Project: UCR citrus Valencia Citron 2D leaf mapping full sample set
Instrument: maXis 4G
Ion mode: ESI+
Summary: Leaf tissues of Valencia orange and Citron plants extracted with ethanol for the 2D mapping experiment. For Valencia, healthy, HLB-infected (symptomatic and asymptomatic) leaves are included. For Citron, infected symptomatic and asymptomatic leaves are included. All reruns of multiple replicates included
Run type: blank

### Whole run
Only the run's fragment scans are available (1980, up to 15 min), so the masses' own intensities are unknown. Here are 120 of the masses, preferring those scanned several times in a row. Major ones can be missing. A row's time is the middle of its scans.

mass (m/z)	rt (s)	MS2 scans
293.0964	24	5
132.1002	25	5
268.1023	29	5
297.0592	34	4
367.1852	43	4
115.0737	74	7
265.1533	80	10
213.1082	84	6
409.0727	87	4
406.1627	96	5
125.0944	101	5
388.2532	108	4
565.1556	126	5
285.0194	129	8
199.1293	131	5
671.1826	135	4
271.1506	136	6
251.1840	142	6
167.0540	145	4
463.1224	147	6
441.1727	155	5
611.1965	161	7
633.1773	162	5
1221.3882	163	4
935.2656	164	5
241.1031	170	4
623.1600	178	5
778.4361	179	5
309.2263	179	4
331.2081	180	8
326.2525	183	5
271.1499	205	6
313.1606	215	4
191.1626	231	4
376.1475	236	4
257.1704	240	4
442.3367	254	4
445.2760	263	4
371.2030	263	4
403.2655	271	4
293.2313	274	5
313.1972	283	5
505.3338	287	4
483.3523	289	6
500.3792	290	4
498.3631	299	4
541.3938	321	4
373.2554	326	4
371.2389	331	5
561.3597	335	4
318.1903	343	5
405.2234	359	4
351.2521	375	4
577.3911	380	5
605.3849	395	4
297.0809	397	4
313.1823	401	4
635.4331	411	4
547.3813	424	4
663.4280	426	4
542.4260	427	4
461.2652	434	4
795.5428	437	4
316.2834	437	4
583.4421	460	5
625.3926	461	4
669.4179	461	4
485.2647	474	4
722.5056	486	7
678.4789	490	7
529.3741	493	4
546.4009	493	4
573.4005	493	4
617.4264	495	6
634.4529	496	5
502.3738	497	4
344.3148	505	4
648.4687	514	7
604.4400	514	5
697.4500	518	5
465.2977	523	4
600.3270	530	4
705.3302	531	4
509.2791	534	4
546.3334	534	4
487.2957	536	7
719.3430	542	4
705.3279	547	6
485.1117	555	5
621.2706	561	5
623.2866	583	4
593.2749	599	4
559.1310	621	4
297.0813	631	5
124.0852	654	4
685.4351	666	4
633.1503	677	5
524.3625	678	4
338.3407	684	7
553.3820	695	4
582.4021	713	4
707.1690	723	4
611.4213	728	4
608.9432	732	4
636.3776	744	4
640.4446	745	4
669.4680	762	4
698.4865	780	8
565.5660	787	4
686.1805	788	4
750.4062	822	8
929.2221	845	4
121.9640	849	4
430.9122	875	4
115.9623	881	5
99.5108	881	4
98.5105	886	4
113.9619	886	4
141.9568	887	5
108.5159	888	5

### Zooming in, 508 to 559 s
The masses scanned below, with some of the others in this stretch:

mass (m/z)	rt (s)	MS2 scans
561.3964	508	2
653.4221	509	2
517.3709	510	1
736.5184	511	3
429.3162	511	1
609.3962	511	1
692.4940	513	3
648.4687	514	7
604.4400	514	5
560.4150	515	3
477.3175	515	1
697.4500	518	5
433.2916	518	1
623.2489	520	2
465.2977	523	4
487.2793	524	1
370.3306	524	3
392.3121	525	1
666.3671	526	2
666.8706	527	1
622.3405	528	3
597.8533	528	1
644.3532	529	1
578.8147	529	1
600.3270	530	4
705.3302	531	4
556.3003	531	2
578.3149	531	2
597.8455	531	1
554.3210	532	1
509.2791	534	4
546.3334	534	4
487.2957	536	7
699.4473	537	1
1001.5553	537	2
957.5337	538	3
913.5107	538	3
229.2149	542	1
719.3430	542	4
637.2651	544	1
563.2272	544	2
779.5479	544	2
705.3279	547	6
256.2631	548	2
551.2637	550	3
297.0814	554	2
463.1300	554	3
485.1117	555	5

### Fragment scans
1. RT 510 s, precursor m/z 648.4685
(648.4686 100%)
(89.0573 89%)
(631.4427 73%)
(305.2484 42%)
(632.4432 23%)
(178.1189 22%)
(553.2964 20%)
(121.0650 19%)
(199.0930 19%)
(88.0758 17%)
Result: Ion formula probably C34H66NO10+. This scan alone may not settle the call.

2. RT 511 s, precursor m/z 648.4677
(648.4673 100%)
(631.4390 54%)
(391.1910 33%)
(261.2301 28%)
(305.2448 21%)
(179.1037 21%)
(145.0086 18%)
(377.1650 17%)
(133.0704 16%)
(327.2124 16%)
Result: Ion formula probably C34H66NO10+. This scan alone may not settle the call.

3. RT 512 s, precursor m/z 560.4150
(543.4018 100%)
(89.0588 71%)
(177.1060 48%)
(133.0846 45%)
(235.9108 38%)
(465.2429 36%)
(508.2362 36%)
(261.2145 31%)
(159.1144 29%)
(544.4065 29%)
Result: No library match. No confident formula. By mass alone: 89.0588 C4H9O2+.

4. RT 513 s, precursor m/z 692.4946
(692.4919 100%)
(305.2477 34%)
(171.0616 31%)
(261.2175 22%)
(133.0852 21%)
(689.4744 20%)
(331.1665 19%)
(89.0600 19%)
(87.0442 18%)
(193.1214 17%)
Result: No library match. No confident formula. By mass alone: 89.0600 C4H9O2+, 87.0442 C4H7O2+.

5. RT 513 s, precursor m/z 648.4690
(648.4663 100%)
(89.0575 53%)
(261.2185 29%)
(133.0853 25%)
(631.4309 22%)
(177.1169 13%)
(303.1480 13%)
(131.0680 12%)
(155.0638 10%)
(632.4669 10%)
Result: Ion formula probably C34H66NO10+. This scan alone may not settle the call.

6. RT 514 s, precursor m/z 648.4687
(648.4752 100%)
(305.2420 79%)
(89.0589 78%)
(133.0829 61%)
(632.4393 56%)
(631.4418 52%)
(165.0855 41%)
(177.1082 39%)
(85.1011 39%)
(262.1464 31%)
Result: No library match. No confident formula. Neutral losses: NH3 to 631.4418. By mass alone: 89.0589 C4H9O2+, 85.1011 C6H13+.

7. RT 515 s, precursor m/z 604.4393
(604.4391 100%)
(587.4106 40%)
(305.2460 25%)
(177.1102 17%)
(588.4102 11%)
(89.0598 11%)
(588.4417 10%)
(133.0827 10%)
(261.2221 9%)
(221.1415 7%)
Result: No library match. No confident formula. Neutral losses: NH3 to 587.4106. By mass alone: 89.0598 C4H9O2+.

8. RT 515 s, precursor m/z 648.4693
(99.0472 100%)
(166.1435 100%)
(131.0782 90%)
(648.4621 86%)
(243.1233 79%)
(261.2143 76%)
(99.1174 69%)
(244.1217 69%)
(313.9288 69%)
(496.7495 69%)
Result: Ion formula probably C34H66NO10+. This scan alone may not settle the call. Much of the strong signal is not assigned to this ion.

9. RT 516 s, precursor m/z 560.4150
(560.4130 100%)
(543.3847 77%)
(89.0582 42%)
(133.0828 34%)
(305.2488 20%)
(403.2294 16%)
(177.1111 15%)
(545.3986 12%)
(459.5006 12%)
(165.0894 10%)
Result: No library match. No confident formula. Neutral losses: NH3 to 543.3847. By mass alone: 89.0582 C4H9O2+.

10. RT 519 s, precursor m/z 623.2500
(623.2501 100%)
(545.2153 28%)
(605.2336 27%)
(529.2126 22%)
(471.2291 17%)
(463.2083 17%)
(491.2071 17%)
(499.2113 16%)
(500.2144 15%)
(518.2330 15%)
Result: Peaks explained: 605.2336 C35H33N4O6+, 545.2153 C33H29N4O4+, 529.2126 C34H29N2O4+, 518.2330 C34H32NO4+, 500.2144 C29H30N3O5+. Ion formula probably C35H35N4O7+. Class: Tetrapyrroles and derivatives.

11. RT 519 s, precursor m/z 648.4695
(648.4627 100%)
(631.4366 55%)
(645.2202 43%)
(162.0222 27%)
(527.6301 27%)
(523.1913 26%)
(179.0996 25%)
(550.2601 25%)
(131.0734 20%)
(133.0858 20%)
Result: Ion formula probably C34H66NO10+. This scan alone may not settle the call. Much of the strong signal is not assigned to this ion.

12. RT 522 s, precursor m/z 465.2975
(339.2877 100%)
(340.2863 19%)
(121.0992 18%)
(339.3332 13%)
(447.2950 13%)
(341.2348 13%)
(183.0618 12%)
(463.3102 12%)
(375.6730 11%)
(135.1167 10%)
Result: Assigned ions: 339.2877 C21H39O3+, 135.1167 C10H15+. Ion formula probably C23H46O7P+.
Possible structures for C23H45O7P [M+H]+ (probability):
0.38 CCCCCCCCC=CCCCCCCCC(=O)OCC(O)COP(=O)(O)OCC
0.09 CCCCCCCCC=CCCCCCCCC(=O)OCC(O)COP(=O)(OC)OC
0.04 CCCCCCCCCCCCCCCC=CC(=O)OCC(O)COP(=O)(O)OCC
0.49 other

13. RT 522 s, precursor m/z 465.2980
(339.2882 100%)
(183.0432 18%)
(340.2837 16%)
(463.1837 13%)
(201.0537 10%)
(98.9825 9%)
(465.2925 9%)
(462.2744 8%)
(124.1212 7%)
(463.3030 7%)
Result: Assigned product ions: 339.2882 C21H39O3+, 98.9825 H4O4P+. Ion formula probably C23H46O7P+.
Possible structures for C23H45O7P [M+H]+ (probability):
0.38 CCCCCCCCC=CCCCCCCCC(=O)OCC(O)COP(=O)(O)OCC
0.17 CCCCCCCCC=CCCCCCCCC(=O)OCC(O)COP(=O)(OC)OC
0.45 other

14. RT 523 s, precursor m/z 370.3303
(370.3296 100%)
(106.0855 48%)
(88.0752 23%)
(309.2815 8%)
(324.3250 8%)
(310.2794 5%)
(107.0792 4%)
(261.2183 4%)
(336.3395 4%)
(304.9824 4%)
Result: Assigned product ions: 324.3250 C21H42NO+, 106.0855 C4H12NO2+, 88.0752 C4H10NO+. The ion is C22H44NO3+.

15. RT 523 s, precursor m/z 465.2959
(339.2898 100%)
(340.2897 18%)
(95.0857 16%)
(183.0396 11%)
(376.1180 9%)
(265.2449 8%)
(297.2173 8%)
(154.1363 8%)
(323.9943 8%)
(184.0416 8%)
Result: Peaks explained: 339.2898 C21H39O3+, 183.0396 C5H12O5P+, 95.0857 C7H11+. Ion formula probably C23H46O7P+.
Possible structures for C23H45O7P [M+H]+ (probability):
0.44 CCCCCCCCC=CCCCCCCCC(=O)OCC(O)COP(=O)(O)OCC
0.04 CCCCCCCCC=CCCCCCCCC(=O)OCC(O)COP(=O)(OC)OC
0.52 other

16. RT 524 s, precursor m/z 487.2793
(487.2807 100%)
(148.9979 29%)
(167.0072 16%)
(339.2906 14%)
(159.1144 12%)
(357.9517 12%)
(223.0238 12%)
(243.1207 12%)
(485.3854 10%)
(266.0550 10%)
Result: Ion formula probably C23H45NaO7P+. This ion alone may not settle the call.

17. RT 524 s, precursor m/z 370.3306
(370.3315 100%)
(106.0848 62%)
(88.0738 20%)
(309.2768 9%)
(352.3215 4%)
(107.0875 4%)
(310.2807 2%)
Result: Ion formula probably C22H44NO3+. This scan alone may not settle the call.

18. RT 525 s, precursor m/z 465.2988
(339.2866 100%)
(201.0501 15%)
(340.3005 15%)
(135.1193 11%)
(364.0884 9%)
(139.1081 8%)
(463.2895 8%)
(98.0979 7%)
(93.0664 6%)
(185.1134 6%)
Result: Assigned ions: 339.2866 C21H39O3+, 201.0501 C5H14O6P+. Likely formula C23H45O7P ([M+H]+, ion C23H46O7P+). Class: Glycerophospholipids.
Possible structures for C23H45O7P [M+H]+ (probability):
0.38 CCCCCCCCC=CCCCCCCCC(=O)OCC(O)COP(=O)(O)OCC
0.15 CCCCCCCCC=CCCCCCCCC(=O)OCC(O)COP(=O)(OC)OC
0.05 CCCCCCCCCCCCCCCC=CC(=O)OCC(O)COP(=O)(O)OCC
0.42 other

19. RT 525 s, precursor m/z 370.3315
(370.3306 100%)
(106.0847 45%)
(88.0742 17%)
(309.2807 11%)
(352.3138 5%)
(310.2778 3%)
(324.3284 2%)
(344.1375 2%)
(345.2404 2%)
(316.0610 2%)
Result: Ion formula probably C22H44NO3+. This scan alone may not settle the call.

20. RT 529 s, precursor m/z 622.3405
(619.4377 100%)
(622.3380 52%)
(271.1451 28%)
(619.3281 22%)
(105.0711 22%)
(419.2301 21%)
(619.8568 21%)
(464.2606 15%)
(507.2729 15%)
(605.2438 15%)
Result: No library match. No confident formula.

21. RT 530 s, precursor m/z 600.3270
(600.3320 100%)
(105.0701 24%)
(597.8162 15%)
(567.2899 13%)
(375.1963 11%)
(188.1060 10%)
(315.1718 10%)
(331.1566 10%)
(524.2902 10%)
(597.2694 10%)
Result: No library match. No confident formula. By mass alone: 105.0701 C8H9+.

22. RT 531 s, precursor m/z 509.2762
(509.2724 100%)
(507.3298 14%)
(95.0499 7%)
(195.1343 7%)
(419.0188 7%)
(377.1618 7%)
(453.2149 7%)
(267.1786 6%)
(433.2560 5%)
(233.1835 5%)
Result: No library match. No confident formula. Neutral losses: C4H8 to 453.2149. By mass alone: 95.0499 C6H7O+.

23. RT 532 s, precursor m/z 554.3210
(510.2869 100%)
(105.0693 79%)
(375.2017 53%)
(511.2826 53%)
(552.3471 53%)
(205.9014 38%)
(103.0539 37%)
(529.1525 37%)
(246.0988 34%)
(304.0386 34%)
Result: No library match. No confident formula. By mass alone: 105.0693 C8H9+, 103.0539 C8H7+.

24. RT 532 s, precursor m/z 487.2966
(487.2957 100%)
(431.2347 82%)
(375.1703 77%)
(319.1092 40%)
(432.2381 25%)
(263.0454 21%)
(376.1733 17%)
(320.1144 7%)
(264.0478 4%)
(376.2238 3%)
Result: Peaks explained: 431.2347 C25H36O4P+, 375.1703 C21H28O4P+, 319.1092 C17H20O4P+, 263.0454 C13H12O4P+. [M+H]+ of C29H43O4P; best candidate, uncertain: CC(C)(C)c1cc2c(c(C(C)(C)C)c1)OP(=O)(O)Oc1c(cc(C(C)(C)C)cc1C(C)(C)C)C2.
Possible structures for C29H43O4P [M+H]+ (probability):
0.56 CC(C)(C)c1cc2c(c(C(C)(C)C)c1)OP(=O)(O)Oc1c(cc(C(C)(C)C)cc1C(C)(C)C)C2
0.03 COP1(=O)Oc2c(cc(C(C)(C)C)cc2C(C)(C)C)-c2cc(C(C)(C)C)cc(C(C)(C)C)c2O1
0.03 CC(C)(C)c1cc(C(C)(C)C)c2cc1Cc1cc(c(C(C)(C)C)cc1C(C)(C)C)OP(=O)(O)O2
0.38 other

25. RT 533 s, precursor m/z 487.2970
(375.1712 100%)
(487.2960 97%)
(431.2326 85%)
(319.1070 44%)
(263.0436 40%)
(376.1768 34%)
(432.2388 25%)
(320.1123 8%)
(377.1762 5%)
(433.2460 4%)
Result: Peaks explained: 431.2326 C25H36O4P+, 375.1712 C21H28O4P+, 319.1070 C17H20O4P+. [M+H]+ of C29H43O4P; best candidate, uncertain: CC(C)(C)c1cc2c(c(C(C)(C)C)c1)OP(=O)(O)Oc1c(cc(C(C)(C)C)cc1C(C)(C)C)C2.
Possible structures for C29H43O4P [M+H]+ (probability):
0.56 CC(C)(C)c1cc2c(c(C(C)(C)C)c1)OP(=O)(O)Oc1c(cc(C(C)(C)C)cc1C(C)(C)C)C2
0.03 COP1(=O)Oc2c(cc(C(C)(C)C)cc2C(C)(C)C)-c2cc(C(C)(C)C)cc(C(C)(C)C)c2O1
0.03 CC(C)(C)c1cc(C(C)(C)C)c2cc1Cc1cc(c(C(C)(C)C)cc1C(C)(C)C)OP(=O)(O)O2
0.38 other

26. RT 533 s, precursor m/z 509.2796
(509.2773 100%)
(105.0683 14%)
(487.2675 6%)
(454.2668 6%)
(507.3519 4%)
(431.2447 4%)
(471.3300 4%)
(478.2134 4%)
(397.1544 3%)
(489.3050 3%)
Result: Comes out with scan 24, and together they fit one molecule, C29H43O4P, as [M+H]+ there and [M+Na]+ here. The ion is then C29H43NaO4P+.

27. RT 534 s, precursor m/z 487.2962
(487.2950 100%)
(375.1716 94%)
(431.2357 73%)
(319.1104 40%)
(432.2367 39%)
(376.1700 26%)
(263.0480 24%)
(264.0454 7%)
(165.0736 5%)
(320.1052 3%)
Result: Likely formula C29H43O4P ([M+H]+, ion C29H44O4P+). This scan alone may not settle the call.
Possible structures for C29H43O4P [M+H]+ (probability):
0.33 CC(C)(C)c1cc2c(c(C(C)(C)C)c1)OP(=O)(O)Oc1c(cc(C(C)(C)C)cc1C(C)(C)C)C2
0.67 other

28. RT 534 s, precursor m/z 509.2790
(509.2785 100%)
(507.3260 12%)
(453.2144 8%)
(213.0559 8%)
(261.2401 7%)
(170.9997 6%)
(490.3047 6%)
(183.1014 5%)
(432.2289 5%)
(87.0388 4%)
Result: Appears at about the same time as scan 24, and the two masses fit one molecule, C29H43O4P, as [M+H]+ there and [M+Na]+ here. The ion is then C29H43NaO4P+.

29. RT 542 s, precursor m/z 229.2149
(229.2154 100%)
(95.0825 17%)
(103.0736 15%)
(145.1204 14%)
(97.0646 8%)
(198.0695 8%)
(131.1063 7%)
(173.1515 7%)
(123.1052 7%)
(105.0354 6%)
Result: The ion is C14H29O2+. This scan alone may not settle the call.

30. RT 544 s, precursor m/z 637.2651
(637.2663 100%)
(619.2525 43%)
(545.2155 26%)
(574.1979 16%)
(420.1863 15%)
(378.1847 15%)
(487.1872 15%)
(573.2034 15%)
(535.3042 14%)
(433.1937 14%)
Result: Fragments: 619.2525 C36H35N4O6+, 545.2155 C33H29N4O4+. Ion formula probably C36H37N4O7+.

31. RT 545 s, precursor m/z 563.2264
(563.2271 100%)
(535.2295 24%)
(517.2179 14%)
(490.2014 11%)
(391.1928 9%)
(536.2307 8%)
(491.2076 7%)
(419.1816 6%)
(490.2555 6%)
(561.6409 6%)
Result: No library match. No confident formula. Neutral losses: CO to 535.2295, CH2O2 to 517.2179.

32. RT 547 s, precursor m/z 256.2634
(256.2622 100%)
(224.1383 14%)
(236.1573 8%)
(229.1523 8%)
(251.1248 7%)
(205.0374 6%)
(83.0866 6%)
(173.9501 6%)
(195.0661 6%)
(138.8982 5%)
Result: Ion formula probably C16H34NO+.

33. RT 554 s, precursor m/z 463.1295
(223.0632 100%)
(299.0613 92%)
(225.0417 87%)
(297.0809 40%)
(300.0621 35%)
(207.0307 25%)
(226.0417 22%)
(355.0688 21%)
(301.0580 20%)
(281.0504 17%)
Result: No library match. No confident formula.

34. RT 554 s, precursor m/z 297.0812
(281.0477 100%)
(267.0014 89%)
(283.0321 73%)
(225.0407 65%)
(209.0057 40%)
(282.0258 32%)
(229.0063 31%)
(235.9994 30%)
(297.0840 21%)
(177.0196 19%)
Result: Likely siloxane background ion. This scan alone may not settle the call.

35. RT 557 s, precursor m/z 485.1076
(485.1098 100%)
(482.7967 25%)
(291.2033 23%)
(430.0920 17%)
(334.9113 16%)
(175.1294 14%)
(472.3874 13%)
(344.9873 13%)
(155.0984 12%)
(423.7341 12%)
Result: Ion formula probably C23H21F3N2NaO3S+. This ion alone may not settle the call.

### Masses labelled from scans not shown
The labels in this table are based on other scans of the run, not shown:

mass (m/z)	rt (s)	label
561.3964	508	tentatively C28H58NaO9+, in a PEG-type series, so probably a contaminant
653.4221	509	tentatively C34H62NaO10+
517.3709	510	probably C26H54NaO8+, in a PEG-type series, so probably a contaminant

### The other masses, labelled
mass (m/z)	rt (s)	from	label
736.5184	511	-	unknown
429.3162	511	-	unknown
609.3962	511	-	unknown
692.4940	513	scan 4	unknown
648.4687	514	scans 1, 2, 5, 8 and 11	tentatively C34H66NO10+
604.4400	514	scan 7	unknown
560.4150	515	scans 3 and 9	unknown
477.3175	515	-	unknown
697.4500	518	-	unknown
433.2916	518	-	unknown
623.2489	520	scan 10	tentatively C35H35N4O7+
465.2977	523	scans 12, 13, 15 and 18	probably C23H45O7P [M+H]+
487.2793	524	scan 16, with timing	probably [M+Na]+ of the molecule that gives 465.2977 (C23H45O7P)
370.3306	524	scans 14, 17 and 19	C22H44NO3+
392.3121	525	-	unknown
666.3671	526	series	probably a PEG-type polymer or detergent, in a series 44.026 Da apart in neutral mass
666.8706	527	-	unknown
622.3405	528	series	probably a PEG-type polymer or detergent, in a series 44.026 Da apart in neutral mass
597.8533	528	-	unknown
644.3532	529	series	probably a PEG-type polymer or detergent, in a series 44.026 Da apart in neutral mass
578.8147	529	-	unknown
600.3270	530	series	probably a PEG-type polymer or detergent, in a series 44.026 Da apart in neutral mass
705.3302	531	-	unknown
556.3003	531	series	probably a PEG-type polymer or detergent, in a series 44.026 Da apart in neutral mass
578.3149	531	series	probably a PEG-type polymer or detergent, in a series 44.026 Da apart in neutral mass
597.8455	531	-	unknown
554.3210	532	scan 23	unknown
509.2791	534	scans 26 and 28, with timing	probably [M+Na]+ of the molecule that gives 487.2957 (C29H43O4P), usually a lab contaminant
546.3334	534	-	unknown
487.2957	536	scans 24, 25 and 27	tentatively CC(C)(C)c1cc2c(c(C(C)(C)C)c1)OP(=O)(O)Oc1c(cc(C(C)(C)C)cc1C(C)(C)C)C2, C29H43O4P [M+H]+, usually a lab contaminant
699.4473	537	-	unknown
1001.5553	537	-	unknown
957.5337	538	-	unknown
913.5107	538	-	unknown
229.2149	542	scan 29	probably C14H29O2+
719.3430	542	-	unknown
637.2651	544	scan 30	tentatively C36H37N4O7+
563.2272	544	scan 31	unknown
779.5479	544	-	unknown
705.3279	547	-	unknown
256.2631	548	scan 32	tentatively C16H34NO+
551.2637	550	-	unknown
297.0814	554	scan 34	probably a siloxane background ion
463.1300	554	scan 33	unknown
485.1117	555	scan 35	tentatively C23H21F3N2NaO3S+

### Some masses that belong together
- At 523 s, 2 masses probably come from one molecule, C23H45O7P: 465.2977 [M+H]+ and 487.2793 [M+Na]+.
- At 536 s, 2 masses probably come from one molecule, tentatively CC(C)(C)c1cc2c(c(C(C)(C)C)c1)OP(=O)(O)Oc1c(cc(C(C)(C)C)cc1C(C)(C)C)C2 (C29H43O4P), usually a lab contaminant: 487.2957 [M+H]+ and 509.2791 [M+Na]+.